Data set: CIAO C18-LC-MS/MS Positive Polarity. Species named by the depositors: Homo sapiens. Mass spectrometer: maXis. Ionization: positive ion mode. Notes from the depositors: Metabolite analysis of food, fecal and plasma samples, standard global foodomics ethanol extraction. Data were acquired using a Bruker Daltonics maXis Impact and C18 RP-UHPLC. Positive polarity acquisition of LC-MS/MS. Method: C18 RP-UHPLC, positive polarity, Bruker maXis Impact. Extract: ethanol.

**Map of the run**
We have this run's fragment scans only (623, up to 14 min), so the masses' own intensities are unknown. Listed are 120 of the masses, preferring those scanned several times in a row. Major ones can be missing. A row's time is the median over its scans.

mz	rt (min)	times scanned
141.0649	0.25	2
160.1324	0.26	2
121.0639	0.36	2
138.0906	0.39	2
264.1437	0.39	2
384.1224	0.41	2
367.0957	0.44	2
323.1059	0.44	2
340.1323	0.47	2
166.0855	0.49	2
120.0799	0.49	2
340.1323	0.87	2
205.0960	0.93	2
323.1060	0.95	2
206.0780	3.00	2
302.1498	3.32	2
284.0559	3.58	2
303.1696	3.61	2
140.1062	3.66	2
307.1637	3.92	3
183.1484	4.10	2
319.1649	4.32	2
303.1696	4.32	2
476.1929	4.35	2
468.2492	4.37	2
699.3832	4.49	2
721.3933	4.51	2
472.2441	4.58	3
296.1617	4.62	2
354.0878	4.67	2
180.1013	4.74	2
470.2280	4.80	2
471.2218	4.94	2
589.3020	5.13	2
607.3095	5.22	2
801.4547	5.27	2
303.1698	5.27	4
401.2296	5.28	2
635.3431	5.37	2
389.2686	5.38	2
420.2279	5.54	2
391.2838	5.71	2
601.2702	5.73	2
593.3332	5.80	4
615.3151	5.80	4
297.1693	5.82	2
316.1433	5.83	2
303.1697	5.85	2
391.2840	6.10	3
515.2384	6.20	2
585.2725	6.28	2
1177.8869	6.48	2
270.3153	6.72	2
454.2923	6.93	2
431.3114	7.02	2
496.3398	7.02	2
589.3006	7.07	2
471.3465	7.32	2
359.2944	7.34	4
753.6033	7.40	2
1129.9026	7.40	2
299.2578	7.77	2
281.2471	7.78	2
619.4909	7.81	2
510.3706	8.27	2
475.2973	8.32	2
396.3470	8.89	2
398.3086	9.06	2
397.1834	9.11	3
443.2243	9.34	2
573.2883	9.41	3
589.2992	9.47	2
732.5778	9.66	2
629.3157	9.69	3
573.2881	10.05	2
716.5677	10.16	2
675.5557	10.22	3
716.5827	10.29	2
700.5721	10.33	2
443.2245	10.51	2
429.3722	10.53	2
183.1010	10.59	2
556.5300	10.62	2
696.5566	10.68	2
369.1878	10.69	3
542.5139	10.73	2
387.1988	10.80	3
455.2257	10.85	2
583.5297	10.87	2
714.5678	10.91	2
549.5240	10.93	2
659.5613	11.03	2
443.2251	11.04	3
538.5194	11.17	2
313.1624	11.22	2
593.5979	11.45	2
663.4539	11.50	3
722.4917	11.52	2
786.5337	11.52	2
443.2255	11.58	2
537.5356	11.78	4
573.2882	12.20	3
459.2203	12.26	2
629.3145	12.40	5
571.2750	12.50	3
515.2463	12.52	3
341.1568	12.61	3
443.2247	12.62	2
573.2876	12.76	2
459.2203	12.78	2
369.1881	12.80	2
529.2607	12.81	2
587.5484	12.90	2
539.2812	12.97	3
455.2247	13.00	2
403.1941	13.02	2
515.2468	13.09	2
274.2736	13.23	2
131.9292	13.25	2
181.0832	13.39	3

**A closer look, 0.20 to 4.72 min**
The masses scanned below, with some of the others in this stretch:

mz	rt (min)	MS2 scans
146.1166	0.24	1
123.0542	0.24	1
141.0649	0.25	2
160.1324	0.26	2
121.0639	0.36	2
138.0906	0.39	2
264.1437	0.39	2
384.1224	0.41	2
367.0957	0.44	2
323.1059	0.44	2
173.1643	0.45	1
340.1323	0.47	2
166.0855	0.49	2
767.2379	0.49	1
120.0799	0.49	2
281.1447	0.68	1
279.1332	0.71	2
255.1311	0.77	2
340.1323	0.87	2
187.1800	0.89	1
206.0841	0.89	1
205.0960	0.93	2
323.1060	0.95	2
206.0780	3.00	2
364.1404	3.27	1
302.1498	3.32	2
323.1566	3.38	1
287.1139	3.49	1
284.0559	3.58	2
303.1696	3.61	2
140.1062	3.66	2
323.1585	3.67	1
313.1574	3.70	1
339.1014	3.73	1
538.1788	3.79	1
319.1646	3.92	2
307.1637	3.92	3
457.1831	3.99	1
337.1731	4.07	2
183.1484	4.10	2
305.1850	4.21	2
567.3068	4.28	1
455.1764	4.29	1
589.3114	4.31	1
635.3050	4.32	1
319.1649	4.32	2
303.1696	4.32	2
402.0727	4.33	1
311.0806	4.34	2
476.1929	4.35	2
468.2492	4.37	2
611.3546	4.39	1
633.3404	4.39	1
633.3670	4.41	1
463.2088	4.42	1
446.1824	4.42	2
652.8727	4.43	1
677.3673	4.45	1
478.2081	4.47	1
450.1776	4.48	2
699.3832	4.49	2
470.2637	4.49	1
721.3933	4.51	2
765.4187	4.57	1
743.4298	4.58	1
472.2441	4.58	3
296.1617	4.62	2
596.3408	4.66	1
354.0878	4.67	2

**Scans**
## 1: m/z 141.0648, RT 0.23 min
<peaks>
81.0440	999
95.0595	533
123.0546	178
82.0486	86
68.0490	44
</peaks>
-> Precursor loses CH2O2 to 95.0595, C2H4O2 to 81.0440. [M+H]+ of C6H8N2O2, probably imidazole propionate, O=C(O)CCc1c[nH]cn1. (p = 0.71). Likely class: Azoles.
Chance of each structure for C6H8N2O2 [M+H]+: imidazole propionate, O=C(O)CCc1c[nH]cn1 (0.71); none of these (0.29)

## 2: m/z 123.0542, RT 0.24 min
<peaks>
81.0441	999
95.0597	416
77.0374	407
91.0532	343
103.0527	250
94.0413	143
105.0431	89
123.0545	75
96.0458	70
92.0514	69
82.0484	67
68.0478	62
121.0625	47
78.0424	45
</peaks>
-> Elutes with scan 1, and together they fit one molecule, C6H8N2O2, as [M+H]+ there and [M+H-H2O]+ here. Going by this scan only: Precursor loses CO to 95.0597, C2H2O to 81.0441. Fragments with one fitting formula: 95.0597 C5H7N2+, 81.0441 C4H5N2+, 77.0374 C6H5+. No formula scored well. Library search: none.

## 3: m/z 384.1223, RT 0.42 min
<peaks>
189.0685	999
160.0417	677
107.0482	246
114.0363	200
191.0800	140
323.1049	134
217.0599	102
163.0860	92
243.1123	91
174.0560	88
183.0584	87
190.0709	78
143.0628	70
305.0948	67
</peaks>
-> Tentatively amoxicilloic acid, CC1(C)SC(C(NC(=O)C(N)c2ccc(O)cc2)C(=O)O)NC1C(=O)O or a related isomer (C16H21N3O6S, [M+H]+). (p = 0.59)

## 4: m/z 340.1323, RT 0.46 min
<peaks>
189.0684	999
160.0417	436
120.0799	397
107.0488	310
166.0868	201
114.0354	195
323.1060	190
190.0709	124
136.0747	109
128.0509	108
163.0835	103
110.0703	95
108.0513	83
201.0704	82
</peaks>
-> Tentative composition C15H22N3O4S+. (p = 0.66).
Chance of each structure for C15H21N3O4S [M+H]+: CC1(C)SC(CNC(=O)C(N)c2ccc(O)cc2)NC1C(=O)O (0.40); CC1(C)SC(C(N)C(=O)NCc2ccc(O)cc2)NC1C(=O)O (in silico) (0.04); none of these (0.56)

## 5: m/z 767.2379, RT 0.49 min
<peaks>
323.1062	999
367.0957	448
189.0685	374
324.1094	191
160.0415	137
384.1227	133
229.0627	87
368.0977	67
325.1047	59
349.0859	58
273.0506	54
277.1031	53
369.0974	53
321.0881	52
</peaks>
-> Tentative composition C32H43N6O12S2+. (p = 0.90) Likely class: Carboxylic acids and derivatives.

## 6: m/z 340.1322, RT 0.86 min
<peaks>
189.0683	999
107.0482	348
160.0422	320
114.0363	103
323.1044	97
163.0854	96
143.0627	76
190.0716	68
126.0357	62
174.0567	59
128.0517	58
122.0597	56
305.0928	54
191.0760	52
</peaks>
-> [M+H]+ of C15H21N3O4S; best candidate, uncertain: CC1(C)SC(CNC(=O)C(N)c2ccc(O)cc2)NC1C(=O)O. (p = 0.63). Likely class: Carboxylic acids and derivatives.
Chance of each structure for C15H21N3O4S [M+H]+: CC1(C)SC(CNC(=O)C(N)c2ccc(O)cc2)NC1C(=O)O (0.63); none of these (0.37)

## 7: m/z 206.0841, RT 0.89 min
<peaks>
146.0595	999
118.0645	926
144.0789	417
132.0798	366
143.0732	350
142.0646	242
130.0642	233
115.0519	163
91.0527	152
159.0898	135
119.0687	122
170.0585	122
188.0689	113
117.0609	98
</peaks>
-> Tentative composition C8H16NO3S+. This spectrum alone may not be enough to confirm it.

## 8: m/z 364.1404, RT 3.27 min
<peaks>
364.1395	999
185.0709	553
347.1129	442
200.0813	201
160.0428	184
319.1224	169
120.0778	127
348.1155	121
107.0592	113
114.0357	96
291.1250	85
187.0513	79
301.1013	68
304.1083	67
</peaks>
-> Precursor loses NH3 to 347.1129. Tentative composition C19H18N5O3+.

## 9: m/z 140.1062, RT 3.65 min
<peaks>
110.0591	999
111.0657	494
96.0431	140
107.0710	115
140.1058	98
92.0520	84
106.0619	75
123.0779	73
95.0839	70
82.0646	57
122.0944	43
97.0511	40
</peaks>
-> Fragments with one fitting formula: 111.0657 C4H7N4+, 82.0646 C5H8N+. No formula scored well. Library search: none.

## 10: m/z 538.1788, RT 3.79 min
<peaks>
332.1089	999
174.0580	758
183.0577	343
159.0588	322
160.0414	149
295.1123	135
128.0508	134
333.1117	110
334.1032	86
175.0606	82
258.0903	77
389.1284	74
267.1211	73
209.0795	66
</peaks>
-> Ion C23H32N5O6S2+, likely [M+H]+ of C23H31N5O6S2; structure open. (p = 0.88).
Chance of each structure for C23H31N5O6S2 [M+H]+: CC1(C)SC(CNC(=O)C2N3C(=O)C(NC(=O)C(N)c4ccc(O)cc4)C3SC2(C)C)NC1C(=O)O (in silico) (0.23); none of these (0.77)

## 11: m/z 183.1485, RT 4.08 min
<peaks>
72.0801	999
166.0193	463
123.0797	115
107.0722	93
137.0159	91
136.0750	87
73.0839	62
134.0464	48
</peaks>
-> Tentative composition C10H19N2O+. This spectrum alone may not be enough to confirm it. (p = 0.78)

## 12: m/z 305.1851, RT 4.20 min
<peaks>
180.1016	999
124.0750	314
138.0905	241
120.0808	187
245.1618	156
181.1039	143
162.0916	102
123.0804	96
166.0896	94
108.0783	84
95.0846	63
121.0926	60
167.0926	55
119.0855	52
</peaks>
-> Precursor loses C2H4O2 to 245.1618. Fragments with one fitting formula: 138.0905 C8H12NO+, 124.0750 C7H10NO+, 119.0855 C9H11+, 95.0846 C7H11+. Candidate ion formulas, none certain: C17H25N2O3+, score 0.39. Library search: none.

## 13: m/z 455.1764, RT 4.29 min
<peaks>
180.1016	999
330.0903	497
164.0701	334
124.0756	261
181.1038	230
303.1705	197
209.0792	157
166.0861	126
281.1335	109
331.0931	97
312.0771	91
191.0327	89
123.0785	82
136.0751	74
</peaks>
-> Fragments with one fitting formula: 136.0751 C8H10NO+, 124.0756 C7H10NO+. No formula scored well. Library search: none.

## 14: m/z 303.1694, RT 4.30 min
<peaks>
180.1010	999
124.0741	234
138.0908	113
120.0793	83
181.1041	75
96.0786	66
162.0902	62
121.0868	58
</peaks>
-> Tentative composition C17H23N2O3+. (p = 0.53)

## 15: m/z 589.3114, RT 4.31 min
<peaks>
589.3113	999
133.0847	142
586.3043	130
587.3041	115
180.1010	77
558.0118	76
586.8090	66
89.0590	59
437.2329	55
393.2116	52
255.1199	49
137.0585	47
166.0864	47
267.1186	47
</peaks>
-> Fragments with one fitting formula: 89.0590 C4H9O2+. Often a marker: 89.0590 (polyethylene glycol unit); isomers are possible. No formula scored well. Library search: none.

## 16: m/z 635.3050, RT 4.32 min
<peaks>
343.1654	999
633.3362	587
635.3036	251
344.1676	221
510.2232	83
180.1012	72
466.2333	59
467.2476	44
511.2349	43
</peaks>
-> Tentative composition C34H43N4O8+. A better scan would help confirm this. (p = 0.69)

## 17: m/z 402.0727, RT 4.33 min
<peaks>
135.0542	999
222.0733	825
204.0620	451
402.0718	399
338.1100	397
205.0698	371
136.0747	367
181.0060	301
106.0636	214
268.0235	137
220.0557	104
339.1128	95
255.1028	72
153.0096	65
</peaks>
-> [M+H]+ of C16H14F3N3O4S, probably Cc1c(OCC(F)(F)F)ccnc1CS(=O)(=O)c1nc2ccc(O)cc2[nH]1. (p = 0.70). Likely class: Benzimidazoles.
Chance of each structure for C16H14F3N3O4S [M+H]+: Cc1c(OCC(F)(F)F)ccnc1CS(=O)(=O)c1nc2ccc(O)cc2[nH]1 (0.70); Cc1c(OCC(F)(F)F)cc[n+]([O-])c1CS(=O)(=O)c1nc2ccccc2[nH]1 (0.04); none of these (0.26)

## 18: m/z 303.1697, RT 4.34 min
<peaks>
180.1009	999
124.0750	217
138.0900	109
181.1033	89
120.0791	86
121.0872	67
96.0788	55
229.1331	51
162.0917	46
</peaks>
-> Tentative composition C17H23N2O3+. (p = 0.53)

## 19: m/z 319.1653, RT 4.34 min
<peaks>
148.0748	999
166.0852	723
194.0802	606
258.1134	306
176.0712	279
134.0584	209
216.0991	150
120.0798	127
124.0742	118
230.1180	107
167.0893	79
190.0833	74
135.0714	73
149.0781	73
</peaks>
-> Ion C17H23N2O4+, likely [M+H]+ of C17H22N2O4; structure open. (p = 0.83)

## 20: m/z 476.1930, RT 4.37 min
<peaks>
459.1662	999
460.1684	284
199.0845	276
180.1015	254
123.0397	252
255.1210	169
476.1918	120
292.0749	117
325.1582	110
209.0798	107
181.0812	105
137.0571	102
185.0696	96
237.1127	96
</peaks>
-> No formula scored well. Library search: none.

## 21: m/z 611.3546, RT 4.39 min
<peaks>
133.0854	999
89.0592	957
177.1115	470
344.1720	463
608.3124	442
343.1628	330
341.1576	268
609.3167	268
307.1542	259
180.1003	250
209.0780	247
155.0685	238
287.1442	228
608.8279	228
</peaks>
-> Tentative composition C34H52NaO8+. (p = 0.64)

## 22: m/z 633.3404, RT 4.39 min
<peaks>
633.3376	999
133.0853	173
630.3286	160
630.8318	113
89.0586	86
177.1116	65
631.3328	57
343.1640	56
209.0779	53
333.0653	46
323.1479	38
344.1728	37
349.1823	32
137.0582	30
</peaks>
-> Fragments with one fitting formula: 133.0853 C6H13O3+, 89.0586 C4H9O2+. Often a marker: 133.0853 (polyethylene glycol unit), 89.0586 (polyethylene glycol unit); isomers are possible. No formula scored well. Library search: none.

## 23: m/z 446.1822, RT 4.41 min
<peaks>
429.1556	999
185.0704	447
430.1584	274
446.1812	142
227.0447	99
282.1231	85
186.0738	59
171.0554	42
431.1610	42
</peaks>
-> Candidate ion formulas, none certain: C23H29ClN3O4+, score 0.11. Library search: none.

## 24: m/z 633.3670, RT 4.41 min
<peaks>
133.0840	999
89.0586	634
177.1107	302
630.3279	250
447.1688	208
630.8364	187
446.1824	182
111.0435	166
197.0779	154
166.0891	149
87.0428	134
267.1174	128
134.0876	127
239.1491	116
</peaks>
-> Fragments with one fitting formula: 111.0435 C6H7O2+, 89.0586 C4H9O2+, 87.0428 C4H7O2+. Often a marker: 89.0586 (polyethylene glycol unit); isomers are possible. No formula scored well. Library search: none.

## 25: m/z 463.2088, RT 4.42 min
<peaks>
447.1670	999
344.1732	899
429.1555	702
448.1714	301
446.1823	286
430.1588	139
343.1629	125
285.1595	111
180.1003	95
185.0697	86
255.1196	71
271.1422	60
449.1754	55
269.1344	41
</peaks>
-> Tentative composition C24H27N6O4+. This ion alone may not settle the call. Some main peaks are unassigned, so the spectrum may be mixed.

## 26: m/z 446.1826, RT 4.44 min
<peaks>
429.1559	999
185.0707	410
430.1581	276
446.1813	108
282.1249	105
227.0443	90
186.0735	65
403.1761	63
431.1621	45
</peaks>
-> No formula scored well. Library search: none.

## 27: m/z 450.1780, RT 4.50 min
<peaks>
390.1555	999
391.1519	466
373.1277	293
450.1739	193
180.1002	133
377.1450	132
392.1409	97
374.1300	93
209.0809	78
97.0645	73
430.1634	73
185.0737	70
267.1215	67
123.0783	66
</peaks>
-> Precursor loses C2H4O2 to 390.1555. Fragments with one fitting formula: 97.0645 C6H9O+. No formula scored well. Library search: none.

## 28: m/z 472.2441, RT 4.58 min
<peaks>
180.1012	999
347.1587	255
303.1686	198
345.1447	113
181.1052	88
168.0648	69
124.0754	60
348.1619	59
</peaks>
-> Fragments with one fitting formula: 168.0648 C8H10NO3+, 124.0754 C7H10NO+. Candidate ion formulas, none certain: C25H34N3O6+, score 0.39. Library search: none.

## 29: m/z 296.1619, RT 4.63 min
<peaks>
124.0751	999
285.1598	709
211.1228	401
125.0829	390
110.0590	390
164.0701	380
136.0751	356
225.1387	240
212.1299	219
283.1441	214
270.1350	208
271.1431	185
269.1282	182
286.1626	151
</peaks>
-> Fragments with one fitting formula: 136.0751 C8H10NO+, 124.0751 C7H10NO+. Often a marker: 136.0751 (tyrosine immonium); isomers are possible. No formula scored well. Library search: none.

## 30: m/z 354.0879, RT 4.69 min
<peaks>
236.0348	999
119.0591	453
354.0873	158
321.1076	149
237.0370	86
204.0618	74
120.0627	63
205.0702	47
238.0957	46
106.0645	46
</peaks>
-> Composition C16H15F3N3OS+; not identified further.

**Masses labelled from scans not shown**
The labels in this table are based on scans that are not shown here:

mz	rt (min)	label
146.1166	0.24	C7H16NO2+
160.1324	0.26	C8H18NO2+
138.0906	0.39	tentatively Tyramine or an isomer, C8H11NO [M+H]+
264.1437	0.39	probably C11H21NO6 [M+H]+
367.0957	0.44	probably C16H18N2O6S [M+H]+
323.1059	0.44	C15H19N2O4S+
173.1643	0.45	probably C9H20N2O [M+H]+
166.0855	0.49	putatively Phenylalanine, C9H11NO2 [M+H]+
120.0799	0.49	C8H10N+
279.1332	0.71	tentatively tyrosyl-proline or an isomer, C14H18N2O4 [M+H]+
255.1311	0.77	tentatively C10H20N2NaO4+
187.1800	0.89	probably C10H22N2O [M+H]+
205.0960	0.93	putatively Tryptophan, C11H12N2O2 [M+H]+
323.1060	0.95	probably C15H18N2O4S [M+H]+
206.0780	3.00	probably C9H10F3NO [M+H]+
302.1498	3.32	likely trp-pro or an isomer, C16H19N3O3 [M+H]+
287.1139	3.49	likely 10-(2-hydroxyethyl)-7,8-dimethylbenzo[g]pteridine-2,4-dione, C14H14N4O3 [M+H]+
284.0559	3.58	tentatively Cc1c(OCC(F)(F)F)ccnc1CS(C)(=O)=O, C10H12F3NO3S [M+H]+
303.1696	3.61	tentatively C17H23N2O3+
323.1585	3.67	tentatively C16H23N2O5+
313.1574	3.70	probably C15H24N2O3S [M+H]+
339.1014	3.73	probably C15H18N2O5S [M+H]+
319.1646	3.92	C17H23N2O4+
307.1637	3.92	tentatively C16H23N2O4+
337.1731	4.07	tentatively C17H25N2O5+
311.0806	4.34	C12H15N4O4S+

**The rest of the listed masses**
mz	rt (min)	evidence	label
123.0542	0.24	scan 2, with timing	probably [M+H-H2O]+ of the molecule that gives 141.0649 (likely imidazole propionate)
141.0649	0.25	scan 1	likely imidazole propionate, C6H8N2O2 [M+H]+
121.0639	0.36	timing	probably [M+H-NH3]+ of the molecule that gives 138.0906 (tentatively Tyramine or an isomer)
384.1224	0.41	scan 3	tentatively amoxicilloic acid or an isomer, C16H21N3O6S [M+H]+
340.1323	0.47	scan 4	tentatively C15H22N3O4S+
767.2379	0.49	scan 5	tentatively C32H43N6O12S2+
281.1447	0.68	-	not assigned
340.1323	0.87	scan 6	tentatively CC1(C)SC(CNC(=O)C(N)c2ccc(O)cc2)NC1C(=O)O, C15H21N3O4S [M+H]+
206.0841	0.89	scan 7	tentatively C8H16NO3S+
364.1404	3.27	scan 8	tentatively C19H18N5O3+
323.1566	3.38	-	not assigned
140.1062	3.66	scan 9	not assigned
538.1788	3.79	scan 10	probably C23H31N5O6S2 [M+H]+
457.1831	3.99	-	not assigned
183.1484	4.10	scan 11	tentatively C10H19N2O+
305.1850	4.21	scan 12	not assigned
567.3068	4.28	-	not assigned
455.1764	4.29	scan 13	not assigned
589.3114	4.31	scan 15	not assigned
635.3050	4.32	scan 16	tentatively C34H43N4O8+
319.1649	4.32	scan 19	probably C17H22N2O4 [M+H]+
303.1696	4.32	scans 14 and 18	tentatively C17H23N2O3+
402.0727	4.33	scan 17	likely Cc1c(OCC(F)(F)F)ccnc1CS(=O)(=O)c1nc2ccc(O)cc2[nH]1, C16H14F3N3O4S [M+H]+
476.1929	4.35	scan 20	not assigned
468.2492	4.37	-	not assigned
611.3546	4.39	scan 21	tentatively C34H52NaO8+
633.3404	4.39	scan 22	not assigned
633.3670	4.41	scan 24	not assigned
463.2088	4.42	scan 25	tentatively C24H27N6O4+ (the spectrum may be mixed)
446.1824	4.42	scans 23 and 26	not assigned
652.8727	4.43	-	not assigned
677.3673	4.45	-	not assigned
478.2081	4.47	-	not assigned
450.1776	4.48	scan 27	not assigned
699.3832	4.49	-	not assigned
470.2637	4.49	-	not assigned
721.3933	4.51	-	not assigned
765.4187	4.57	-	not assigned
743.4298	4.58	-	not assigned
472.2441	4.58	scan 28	not assigned
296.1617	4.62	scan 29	not assigned
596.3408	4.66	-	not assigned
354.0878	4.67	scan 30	probably C16H15F3N3OS+

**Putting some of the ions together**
- At 0.25 min, 2 masses probably come from one molecule, likely imidazole propionate (C6H8N2O2): 141.0649 [M+H]+ and 123.0542 [M+H-H2O]+.
- At 0.39 min, 2 masses probably come from one molecule, tentatively Tyramine or an isomer (C8H11NO): 138.0906 [M+H]+ and 121.0639 [M+H-NH3]+.